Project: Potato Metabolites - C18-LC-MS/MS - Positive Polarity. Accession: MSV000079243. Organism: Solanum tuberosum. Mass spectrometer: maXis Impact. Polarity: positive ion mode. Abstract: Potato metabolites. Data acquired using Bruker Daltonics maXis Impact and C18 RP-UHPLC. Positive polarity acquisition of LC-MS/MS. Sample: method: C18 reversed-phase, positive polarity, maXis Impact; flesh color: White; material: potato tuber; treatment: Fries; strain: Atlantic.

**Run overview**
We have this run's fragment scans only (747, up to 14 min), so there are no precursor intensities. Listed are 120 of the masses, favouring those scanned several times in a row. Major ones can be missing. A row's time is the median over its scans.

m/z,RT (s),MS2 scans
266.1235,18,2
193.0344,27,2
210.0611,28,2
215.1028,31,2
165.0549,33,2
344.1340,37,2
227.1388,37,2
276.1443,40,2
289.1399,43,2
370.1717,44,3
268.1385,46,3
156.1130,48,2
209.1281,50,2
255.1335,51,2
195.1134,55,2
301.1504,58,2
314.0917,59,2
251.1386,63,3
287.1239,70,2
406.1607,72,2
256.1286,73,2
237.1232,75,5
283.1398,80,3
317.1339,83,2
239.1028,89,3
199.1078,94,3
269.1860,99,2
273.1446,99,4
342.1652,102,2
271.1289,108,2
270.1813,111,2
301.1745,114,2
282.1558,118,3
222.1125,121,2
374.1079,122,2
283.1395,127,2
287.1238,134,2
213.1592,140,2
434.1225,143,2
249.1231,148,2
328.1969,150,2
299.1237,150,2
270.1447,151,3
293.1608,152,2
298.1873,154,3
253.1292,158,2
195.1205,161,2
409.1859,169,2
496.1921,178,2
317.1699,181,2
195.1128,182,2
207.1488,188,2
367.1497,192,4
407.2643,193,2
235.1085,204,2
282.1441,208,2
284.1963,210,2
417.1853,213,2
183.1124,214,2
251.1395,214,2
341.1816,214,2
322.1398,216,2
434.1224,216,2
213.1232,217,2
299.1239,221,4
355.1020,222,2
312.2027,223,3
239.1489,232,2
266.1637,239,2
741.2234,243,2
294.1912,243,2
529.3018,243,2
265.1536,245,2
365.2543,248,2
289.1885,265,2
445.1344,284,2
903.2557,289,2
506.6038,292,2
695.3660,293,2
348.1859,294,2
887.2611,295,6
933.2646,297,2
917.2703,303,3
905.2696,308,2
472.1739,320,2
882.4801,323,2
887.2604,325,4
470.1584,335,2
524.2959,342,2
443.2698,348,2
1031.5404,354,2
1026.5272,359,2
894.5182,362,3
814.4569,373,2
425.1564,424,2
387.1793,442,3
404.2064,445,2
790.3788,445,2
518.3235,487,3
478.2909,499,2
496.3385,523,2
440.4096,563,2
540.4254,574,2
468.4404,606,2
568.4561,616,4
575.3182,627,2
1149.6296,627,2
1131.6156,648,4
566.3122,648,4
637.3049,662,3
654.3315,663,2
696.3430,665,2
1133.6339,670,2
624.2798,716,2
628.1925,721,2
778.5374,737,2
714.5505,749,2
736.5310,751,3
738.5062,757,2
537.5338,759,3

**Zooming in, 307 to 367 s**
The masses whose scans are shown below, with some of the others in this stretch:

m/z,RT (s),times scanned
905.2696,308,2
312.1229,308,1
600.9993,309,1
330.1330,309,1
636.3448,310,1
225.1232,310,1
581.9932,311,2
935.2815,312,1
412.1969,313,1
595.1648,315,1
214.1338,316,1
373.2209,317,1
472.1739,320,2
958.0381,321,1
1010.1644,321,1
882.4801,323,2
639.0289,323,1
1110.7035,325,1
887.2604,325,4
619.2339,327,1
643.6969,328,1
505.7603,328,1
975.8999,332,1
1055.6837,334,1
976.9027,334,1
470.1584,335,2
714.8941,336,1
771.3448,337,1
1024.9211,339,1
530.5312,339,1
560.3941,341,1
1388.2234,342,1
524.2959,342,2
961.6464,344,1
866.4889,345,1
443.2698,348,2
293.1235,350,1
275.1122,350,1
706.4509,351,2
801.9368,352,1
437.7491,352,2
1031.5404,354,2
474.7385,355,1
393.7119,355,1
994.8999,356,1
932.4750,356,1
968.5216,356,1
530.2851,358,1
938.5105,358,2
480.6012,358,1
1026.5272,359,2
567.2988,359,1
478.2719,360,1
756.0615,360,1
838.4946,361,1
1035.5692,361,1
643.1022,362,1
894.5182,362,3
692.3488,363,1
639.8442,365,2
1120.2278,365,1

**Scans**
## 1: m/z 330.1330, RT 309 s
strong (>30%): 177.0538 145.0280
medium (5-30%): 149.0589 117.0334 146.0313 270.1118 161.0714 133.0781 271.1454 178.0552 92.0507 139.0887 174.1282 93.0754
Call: Tentatively N-trans-Feruloyloctopamine, COc1cc(C=CC(=O)NCC(O)c2ccc(O)cc2)ccc1O (C18H19NO5, [M+H]+). (p = 0.52). Class: Cinnamic acids and derivatives.
Candidates for C18H19NO5 [M+H]+, with the chance of each:
- N-trans-Feruloyloctopamine, COc1cc(C=CC(=O)NCC(O)c2ccc(O)cc2)ccc1O: 0.52
- COc1ccc(C=CC(=O)NCC(O)c2ccc(O)cc2)cc1O: 0.03
- not listed: 0.45
Annotated peaks:
- m/z 92.0507 C6H6N+
- m/z 117.0334 C8H5O+
- m/z 145.0280 C9H5O2+
- m/z 149.0589 C9H9O2+
- m/z 174.1282 C12H16N+
- m/z 177.0538 C10H9O3+
- m/z 270.1118 C16H16NO3+ loss of C2H4O2

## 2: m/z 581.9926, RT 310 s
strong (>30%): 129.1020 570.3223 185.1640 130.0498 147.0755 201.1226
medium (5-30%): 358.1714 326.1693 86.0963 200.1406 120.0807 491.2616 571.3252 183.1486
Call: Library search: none. No confident formula. Fragments with one fitting formula: 147.0755 C5H11N2O3+, 130.0498 C5H8NO3+, 120.0807 C8H10N+, 86.0963 C5H12N+.

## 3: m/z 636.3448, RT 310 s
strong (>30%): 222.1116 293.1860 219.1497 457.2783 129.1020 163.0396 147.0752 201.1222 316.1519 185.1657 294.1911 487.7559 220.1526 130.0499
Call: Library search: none. No confident formula. Fragments with one fitting formula: 147.0752 C5H11N2O3+, 130.0499 C5H8NO3+.

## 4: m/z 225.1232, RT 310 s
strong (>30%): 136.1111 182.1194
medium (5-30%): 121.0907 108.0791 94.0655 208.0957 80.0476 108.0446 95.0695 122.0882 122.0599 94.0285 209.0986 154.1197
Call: C11H17N2O3+; most likely C11H16N2O3 as [M+H]+. No structure assigned. A better scan would help confirm this. (p = 0.73).
Candidates for C11H16N2O3 [M+H]+, with the chance of each:
- Butalbital, C=CCC1(CC(C)C)C(=O)NC(=O)NC1=O: 0.20
- Talbutal, C=CCC1(C(C)CC)C(=O)NC(=O)NC1=O: 0.04
- CC(C)c1c(C(=O)O)ccn1C(C)C(N)=O: 0.03
- not listed: 0.73
Annotated peaks:
- m/z 94.0285 C5H4NO+
- m/z 94.0655 C6H8N+
- m/z 108.0446 C6H6NO+
- m/z 122.0599 C7H8NO+
- m/z 136.1111 C9H14N+ loss of C2H3NO3
- m/z 208.0957 C11H14NO3+ loss of NH3

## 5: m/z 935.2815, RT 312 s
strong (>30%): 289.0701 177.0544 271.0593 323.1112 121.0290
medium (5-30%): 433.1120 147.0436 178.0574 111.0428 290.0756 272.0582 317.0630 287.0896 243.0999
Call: C43H51O23+; most likely C43H50O23 as [M+H]+. No structure assigned. (p = 0.88).
Candidates for C43H50O23 [M+H]+, with the chance of each:
- COc1cc(C=CC(=O)OC2C(C)OC(OCC3OC(OC4=C(c5ccc(O)c(O)c5)OC5=CC(O)C=C(OC6OC(CO)C(O)C(O)C6O)C5=C4)C(O)C(O)C3O)C(O)C2O)ccc1O (in silico): 0.16
- not listed: 0.84
Annotated peaks:
- m/z 111.0428 C6H7O2+
- m/z 121.0290 C7H5O2+
- m/z 147.0436 C9H7O2+
- m/z 177.0544 C10H9O3+
- m/z 243.0999 C15H15O3+
- m/z 271.0593 C15H11O5+
- m/z 287.0896 C16H15O5+
- m/z 289.0701 C15H13O6+
- m/z 323.1112 C16H19O7+
- m/z 433.1120 C21H21O10+

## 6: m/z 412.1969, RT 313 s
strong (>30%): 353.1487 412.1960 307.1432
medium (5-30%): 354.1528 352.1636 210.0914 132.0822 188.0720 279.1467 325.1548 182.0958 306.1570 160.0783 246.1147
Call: C21H26N5O4+; most likely C21H25N5O4 as [M+H]+. No structure assigned. (p = 0.79). Class: Carboxylic acids and derivatives.
Annotated peaks:
- m/z 182.0958 C13H12N+
- m/z 188.0720 C11H10NO2+
- m/z 210.0914 C14H12NO+
- m/z 306.1570 C14H20N5O3+
- m/z 307.1432 C19H19N2O2+
- m/z 325.1548 C19H21N2O3+ loss of C2H5N3O
- m/z 352.1636 C20H22N3O3+ loss of CH4N2O
- m/z 353.1487 C20H21N2O4+ loss of CH5N3
- m/z 412.1960 C21H26N5O4+ precursor

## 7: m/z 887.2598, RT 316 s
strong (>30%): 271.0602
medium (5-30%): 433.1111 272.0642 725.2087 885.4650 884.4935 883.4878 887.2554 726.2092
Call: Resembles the [M]+ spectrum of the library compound (COc1cc(-c2[o+]c3cccc(OC4OC(CO)C(O)C(O)C4O)c3cc2OC2OC(COC3OC(C)C(OC(=O)C=Cc4ccc(O)cc4)C(O)C3O)C(O)C(O)C2O)cc(O)c1O, m/z 917.2710); the precursor differs by -CH2O. Ion formula C42H47O21+. Treat the relationship as a lead only.
Annotated peaks:
- m/z 271.0602 C15H11O5+
- m/z 433.1111 C21H21O10+
- m/z 725.2087 C36H37O16+
- m/z 887.2554 C42H47O21+ precursor

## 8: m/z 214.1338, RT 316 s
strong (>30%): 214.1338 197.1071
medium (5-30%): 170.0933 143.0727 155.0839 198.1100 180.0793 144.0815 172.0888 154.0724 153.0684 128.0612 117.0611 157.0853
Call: C13H16N3+; most likely C13H15N3 as [M+H]+. No structure assigned. A better scan would help confirm this. (p = 0.75).
Annotated peaks:
- m/z 143.0727 C10H9N+•
- m/z 144.0815 C10H10N+ loss of C3H6N2
- m/z 197.1071 C13H13N2+ loss of NH3
- m/z 214.1338 C13H16N3+ precursor

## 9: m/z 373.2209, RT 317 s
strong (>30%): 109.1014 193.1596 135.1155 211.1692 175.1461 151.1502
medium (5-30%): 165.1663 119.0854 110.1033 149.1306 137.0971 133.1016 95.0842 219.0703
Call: C19H33O7+; most likely C19H32O7 as [M+H]+. No structure assigned. Some main peaks are unassigned, so the spectrum may be mixed.

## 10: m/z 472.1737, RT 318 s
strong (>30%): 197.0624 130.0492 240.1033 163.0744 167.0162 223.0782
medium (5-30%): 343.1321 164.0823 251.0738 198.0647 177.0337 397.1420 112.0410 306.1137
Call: [M+H]+ of C20H29N3O8S; a weak lead is CC(C)(C)c1cc(O)c(SCC(NC(=O)CCC(N)C(=O)O)C(=O)NCC(=O)O)cc1O or something close to it. (p = 0.51). Class: Carboxylic acids and derivatives.
Candidates for C20H29N3O8S [M+H]+, with the chance of each:
- CC(C)(C)c1cc(O)c(SCC(NC(=O)CCC(N)C(=O)O)C(=O)NCC(=O)O)cc1O: 0.12
- not listed: 0.88
Annotated peaks:
- m/z 130.0492 C5H8NO3+
- m/z 163.0744 C10H11O2+
- m/z 164.0823 C8H10N3O+
- m/z 167.0162 C8H7O2S+
- m/z 197.0624 C10H13O2S+
- m/z 223.0782 C12H15O2S+
- m/z 240.1033 C15H14NO2+
- m/z 251.0738 C13H15O3S+
- m/z 343.1321 C15H23N2O5S+
- m/z 397.1420 C18H25N2O6S+ loss of C2H5NO2

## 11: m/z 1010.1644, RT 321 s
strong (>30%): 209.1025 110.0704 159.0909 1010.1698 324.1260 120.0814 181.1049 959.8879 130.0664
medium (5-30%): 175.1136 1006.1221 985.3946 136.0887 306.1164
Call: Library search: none. No confident formula. Fragments with one fitting formula: 130.0664 C9H8N+, 120.0814 C8H10N+.

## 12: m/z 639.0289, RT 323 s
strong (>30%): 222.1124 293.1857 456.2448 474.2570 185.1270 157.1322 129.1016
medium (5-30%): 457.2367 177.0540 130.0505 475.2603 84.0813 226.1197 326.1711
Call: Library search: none. No confident formula. Fragments with one fitting formula: 130.0505 C5H8NO3+, 84.0813 C5H10N+.

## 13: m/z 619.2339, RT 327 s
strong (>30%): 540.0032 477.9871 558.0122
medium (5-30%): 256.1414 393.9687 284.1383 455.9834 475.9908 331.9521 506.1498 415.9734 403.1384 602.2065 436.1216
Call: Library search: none. No confident formula. Precursor loses NH3 to 602.2065.

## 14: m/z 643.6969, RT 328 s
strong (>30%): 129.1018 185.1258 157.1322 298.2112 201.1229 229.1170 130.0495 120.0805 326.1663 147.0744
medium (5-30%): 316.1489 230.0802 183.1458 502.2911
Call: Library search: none. No confident formula. Fragments with one fitting formula: 130.0495 C5H8NO3+, 120.0805 C8H10N+.

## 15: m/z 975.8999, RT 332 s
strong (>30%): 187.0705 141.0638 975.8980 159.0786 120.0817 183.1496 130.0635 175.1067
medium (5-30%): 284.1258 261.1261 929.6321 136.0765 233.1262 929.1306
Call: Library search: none. No confident formula. Fragments with one fitting formula: 136.0765 C8H10NO+, 120.0817 C8H10N+.

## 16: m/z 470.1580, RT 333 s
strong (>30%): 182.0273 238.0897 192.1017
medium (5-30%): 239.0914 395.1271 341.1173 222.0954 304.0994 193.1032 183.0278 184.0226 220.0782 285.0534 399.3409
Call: C20H28N3O8S+; most likely C20H27N3O8S as [M+H]+. No structure assigned. (p = 0.76). Class: Carboxylic acids and derivatives.
Annotated peaks:
- m/z 182.0273 C8H8NO2S+
- m/z 184.0226 C11H6NS+
- m/z 192.1017 C11H14NO2+
- m/z 220.0782 C12H14NOS+
- m/z 222.0954 C12H16NOS+
- m/z 238.0897 C12H16NO2S+
- m/z 285.0534 C11H13N2O5S+
- m/z 304.0994 C16H18NO3S+
- m/z 341.1173 C15H21N2O5S+
- m/z 395.1271 C18H23N2O6S+ loss of C2H5NO2

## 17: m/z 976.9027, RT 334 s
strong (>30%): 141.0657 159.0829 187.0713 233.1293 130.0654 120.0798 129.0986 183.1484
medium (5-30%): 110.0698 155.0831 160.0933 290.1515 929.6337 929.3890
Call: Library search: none. No confident formula. Fragments with one fitting formula: 130.0654 C9H8N+.

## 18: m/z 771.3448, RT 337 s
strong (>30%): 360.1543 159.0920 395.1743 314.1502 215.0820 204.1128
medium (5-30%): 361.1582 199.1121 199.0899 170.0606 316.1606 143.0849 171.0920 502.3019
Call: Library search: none. No confident formula.

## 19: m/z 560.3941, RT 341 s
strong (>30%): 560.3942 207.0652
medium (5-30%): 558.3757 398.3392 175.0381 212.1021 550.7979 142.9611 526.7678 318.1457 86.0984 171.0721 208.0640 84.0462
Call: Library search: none. No confident formula. Precursor loses C6H10O5 to 398.3392.

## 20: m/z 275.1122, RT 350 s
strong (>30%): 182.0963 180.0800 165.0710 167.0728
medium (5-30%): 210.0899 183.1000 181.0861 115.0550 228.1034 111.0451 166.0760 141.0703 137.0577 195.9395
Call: Composition C12H19O7+; not identified further. This ion alone may not settle the call. Some main peaks are unassigned, so the spectrum may be mixed.

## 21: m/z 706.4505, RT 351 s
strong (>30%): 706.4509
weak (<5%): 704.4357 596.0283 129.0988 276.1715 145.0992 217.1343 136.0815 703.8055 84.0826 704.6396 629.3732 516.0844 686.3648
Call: Best ion formula, uncertain: C39H64NO10+. A better scan would help confirm this.

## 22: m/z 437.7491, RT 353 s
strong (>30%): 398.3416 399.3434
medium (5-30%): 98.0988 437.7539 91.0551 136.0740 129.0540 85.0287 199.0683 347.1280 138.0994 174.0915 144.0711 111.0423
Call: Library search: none. No confident formula. Fragments with one fitting formula: 91.0551 C7H7+, 85.0287 C4H5O2+.

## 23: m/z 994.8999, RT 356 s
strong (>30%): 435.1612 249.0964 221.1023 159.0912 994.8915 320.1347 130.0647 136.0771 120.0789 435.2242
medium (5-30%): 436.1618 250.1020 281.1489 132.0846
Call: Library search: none. No confident formula. Fragments with one fitting formula: 130.0647 C9H8N+.

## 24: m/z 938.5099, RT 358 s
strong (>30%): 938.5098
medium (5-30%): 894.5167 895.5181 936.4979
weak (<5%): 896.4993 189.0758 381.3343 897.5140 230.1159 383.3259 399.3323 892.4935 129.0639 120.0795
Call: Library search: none. No confident formula. Precursor loses C2H2O to 896.4993, CO2 to 894.5167.

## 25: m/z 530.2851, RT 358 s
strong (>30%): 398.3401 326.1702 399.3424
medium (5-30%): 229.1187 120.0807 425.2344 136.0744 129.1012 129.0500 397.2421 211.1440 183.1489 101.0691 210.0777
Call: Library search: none. No confident formula. Fragments with one fitting formula: 120.0807 C8H10N+.

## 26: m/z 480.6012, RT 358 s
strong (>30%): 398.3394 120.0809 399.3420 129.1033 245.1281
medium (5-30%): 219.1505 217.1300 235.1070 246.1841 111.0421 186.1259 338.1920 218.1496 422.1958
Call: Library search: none. No confident formula. Fragments with one fitting formula: 129.1033 C6H13N2O+, 120.0809 C8H10N+.

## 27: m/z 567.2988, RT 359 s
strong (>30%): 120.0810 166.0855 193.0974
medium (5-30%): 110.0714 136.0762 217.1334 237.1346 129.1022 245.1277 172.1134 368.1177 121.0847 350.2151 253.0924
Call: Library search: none. No confident formula. Fragments with one fitting formula: 172.1134 C12H14N+, 120.0810 C8H10N+.

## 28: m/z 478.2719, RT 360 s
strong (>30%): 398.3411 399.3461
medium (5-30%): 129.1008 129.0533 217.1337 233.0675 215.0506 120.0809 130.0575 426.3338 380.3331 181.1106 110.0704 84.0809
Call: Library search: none. No confident formula. Fragments with one fitting formula: 120.0809 C8H10N+, 84.0809 C5H10N+.

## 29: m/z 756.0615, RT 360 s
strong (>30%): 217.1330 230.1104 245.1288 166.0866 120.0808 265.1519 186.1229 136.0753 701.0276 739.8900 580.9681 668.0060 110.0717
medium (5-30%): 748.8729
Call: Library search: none. No confident formula. Fragments with one fitting formula: 120.0808 C8H10N+.

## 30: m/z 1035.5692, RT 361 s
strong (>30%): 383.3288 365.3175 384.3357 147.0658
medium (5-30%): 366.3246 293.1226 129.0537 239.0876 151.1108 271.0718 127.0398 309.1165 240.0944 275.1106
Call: Best ion formula, uncertain: C51H87O21+. (p = 0.63).
Candidates for C51H86O21 [M+H]+, with the chance of each:
- Spongiosides a, CC(C)CCC(O)C(C)C1C(OC2OC(CO)C(O)C(O)C2O)CC2C3CC=C4CC(OC5OC(CO)C(OC6OC(C)C(O)C(O)C6O)C(O)C5OC5OC(C)C(O)C(O)C5O)CCC4(C)C3CCC21C: 0.20
- CC(C)CCC(O)C(C)C1C(OC2OC(CO)C(O)C(O)C2O)CC2C3CC=C4CC(OC5OC(COC6OC(C)C(O)C(O)C6O)C(O)C(O)C5OC5OC(C)C(O)C(O)C5O)CCC4(C)C3CCC21C: 0.04
- CC(CCC(O)C(C)C1CCC2C3CC=C4CC(OC5OC(CO)C(OC6OC(C)C(O)C(O)C6O)C(O)C5OC5OC(C)C(O)C(O)C5O)CCC4(C)C3CCC12C)COC1OC(CO)C(O)C(O)C1O: 0.03
- not listed: 0.73
Annotated peaks:
- m/z 127.0398 C6H7O3+
- m/z 129.0537 C6H9O3+
- m/z 147.0658 C6H11O4+
- m/z 151.1108 C10H15O+
- m/z 240.0944 C19H12+•
- m/z 275.1106 C12H19O7+
- m/z 293.1226 C12H21O8+
- m/z 309.1165 C12H21O9+
- m/z 365.3175 C27H41+
- m/z 383.3288 C27H43O+
- m/z 384.3357 C27H44O+•

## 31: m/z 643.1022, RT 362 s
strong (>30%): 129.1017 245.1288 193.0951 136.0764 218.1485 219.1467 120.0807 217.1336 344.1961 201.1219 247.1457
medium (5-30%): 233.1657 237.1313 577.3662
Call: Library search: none. No confident formula. Fragments with one fitting formula: 136.0764 C8H10NO+, 120.0807 C8H10N+.

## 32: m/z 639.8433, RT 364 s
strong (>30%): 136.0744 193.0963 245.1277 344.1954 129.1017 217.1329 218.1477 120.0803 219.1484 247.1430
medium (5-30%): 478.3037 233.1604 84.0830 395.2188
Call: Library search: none. No confident formula. Fragments with one fitting formula: 120.0803 C8H10N+.

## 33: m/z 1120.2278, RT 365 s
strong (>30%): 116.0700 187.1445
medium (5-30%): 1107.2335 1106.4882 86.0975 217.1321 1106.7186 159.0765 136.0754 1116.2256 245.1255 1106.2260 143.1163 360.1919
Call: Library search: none. No confident formula. Fragments with one fitting formula: 116.0700 C5H10NO2+, 86.0975 C5H12N+.

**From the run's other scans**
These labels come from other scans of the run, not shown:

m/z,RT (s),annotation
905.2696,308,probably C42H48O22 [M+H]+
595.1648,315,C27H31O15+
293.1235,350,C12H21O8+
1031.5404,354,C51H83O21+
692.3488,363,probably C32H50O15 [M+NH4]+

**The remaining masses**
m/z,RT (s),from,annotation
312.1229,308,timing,probably [M+H-H2O]+ of the molecule that gives 330.1330 (tentatively N-trans-Feruloyloctopamine)
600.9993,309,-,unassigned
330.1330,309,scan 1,"tentatively N-trans-Feruloyloctopamine, C18H19NO5 [M+H]+"
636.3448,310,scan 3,unassigned
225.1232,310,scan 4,probably C11H16N2O3 [M+H]+
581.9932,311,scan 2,unassigned
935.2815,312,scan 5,probably C43H50O23 [M+H]+
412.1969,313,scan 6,probably C21H25N5O4 [M+H]+
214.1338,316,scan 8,probably C13H15N3 [M+H]+
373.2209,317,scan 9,probably C19H32O7 [M+H]+ (the spectrum may be mixed)
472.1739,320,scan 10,"tentatively CC(C)(C)c1cc(O)c(SCC(NC(=O)CCC(N)C(=O)O)C(=O)NCC(=O)O)cc1O or an isomer, C20H29N3O8S [M+H]+"
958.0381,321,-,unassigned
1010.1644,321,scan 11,unassigned
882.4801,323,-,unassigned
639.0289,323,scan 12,unassigned
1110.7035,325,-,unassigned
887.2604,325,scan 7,C42H47O21+
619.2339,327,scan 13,unassigned
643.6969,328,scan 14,unassigned
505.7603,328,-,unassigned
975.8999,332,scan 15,unassigned
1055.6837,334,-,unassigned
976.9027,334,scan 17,unassigned
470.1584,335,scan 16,probably C20H27N3O8S [M+H]+
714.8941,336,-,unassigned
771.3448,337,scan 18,unassigned
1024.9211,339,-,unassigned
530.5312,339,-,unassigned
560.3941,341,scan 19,unassigned
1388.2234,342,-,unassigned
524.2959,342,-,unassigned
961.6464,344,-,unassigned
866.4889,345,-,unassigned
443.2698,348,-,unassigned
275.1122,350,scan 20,probably C12H19O7+ (the spectrum may be mixed)
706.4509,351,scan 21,tentatively C39H64NO10+
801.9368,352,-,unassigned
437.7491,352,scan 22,unassigned
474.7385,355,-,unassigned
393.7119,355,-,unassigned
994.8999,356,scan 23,unassigned
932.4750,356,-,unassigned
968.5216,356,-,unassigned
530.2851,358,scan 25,unassigned
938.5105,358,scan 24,unassigned
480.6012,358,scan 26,unassigned
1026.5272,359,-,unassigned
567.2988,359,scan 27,unassigned
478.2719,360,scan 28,unassigned
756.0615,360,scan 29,unassigned
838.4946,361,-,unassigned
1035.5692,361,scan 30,tentatively C51H87O21+
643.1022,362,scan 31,unassigned
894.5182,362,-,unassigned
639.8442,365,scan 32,unassigned
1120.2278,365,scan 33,unassigned

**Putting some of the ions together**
- At 309 s, 2 masses probably come from one molecule, tentatively N-trans-Feruloyloctopamine (C18H19NO5): 330.1330 [M+H]+ and 312.1229 [M+H-H2O]+.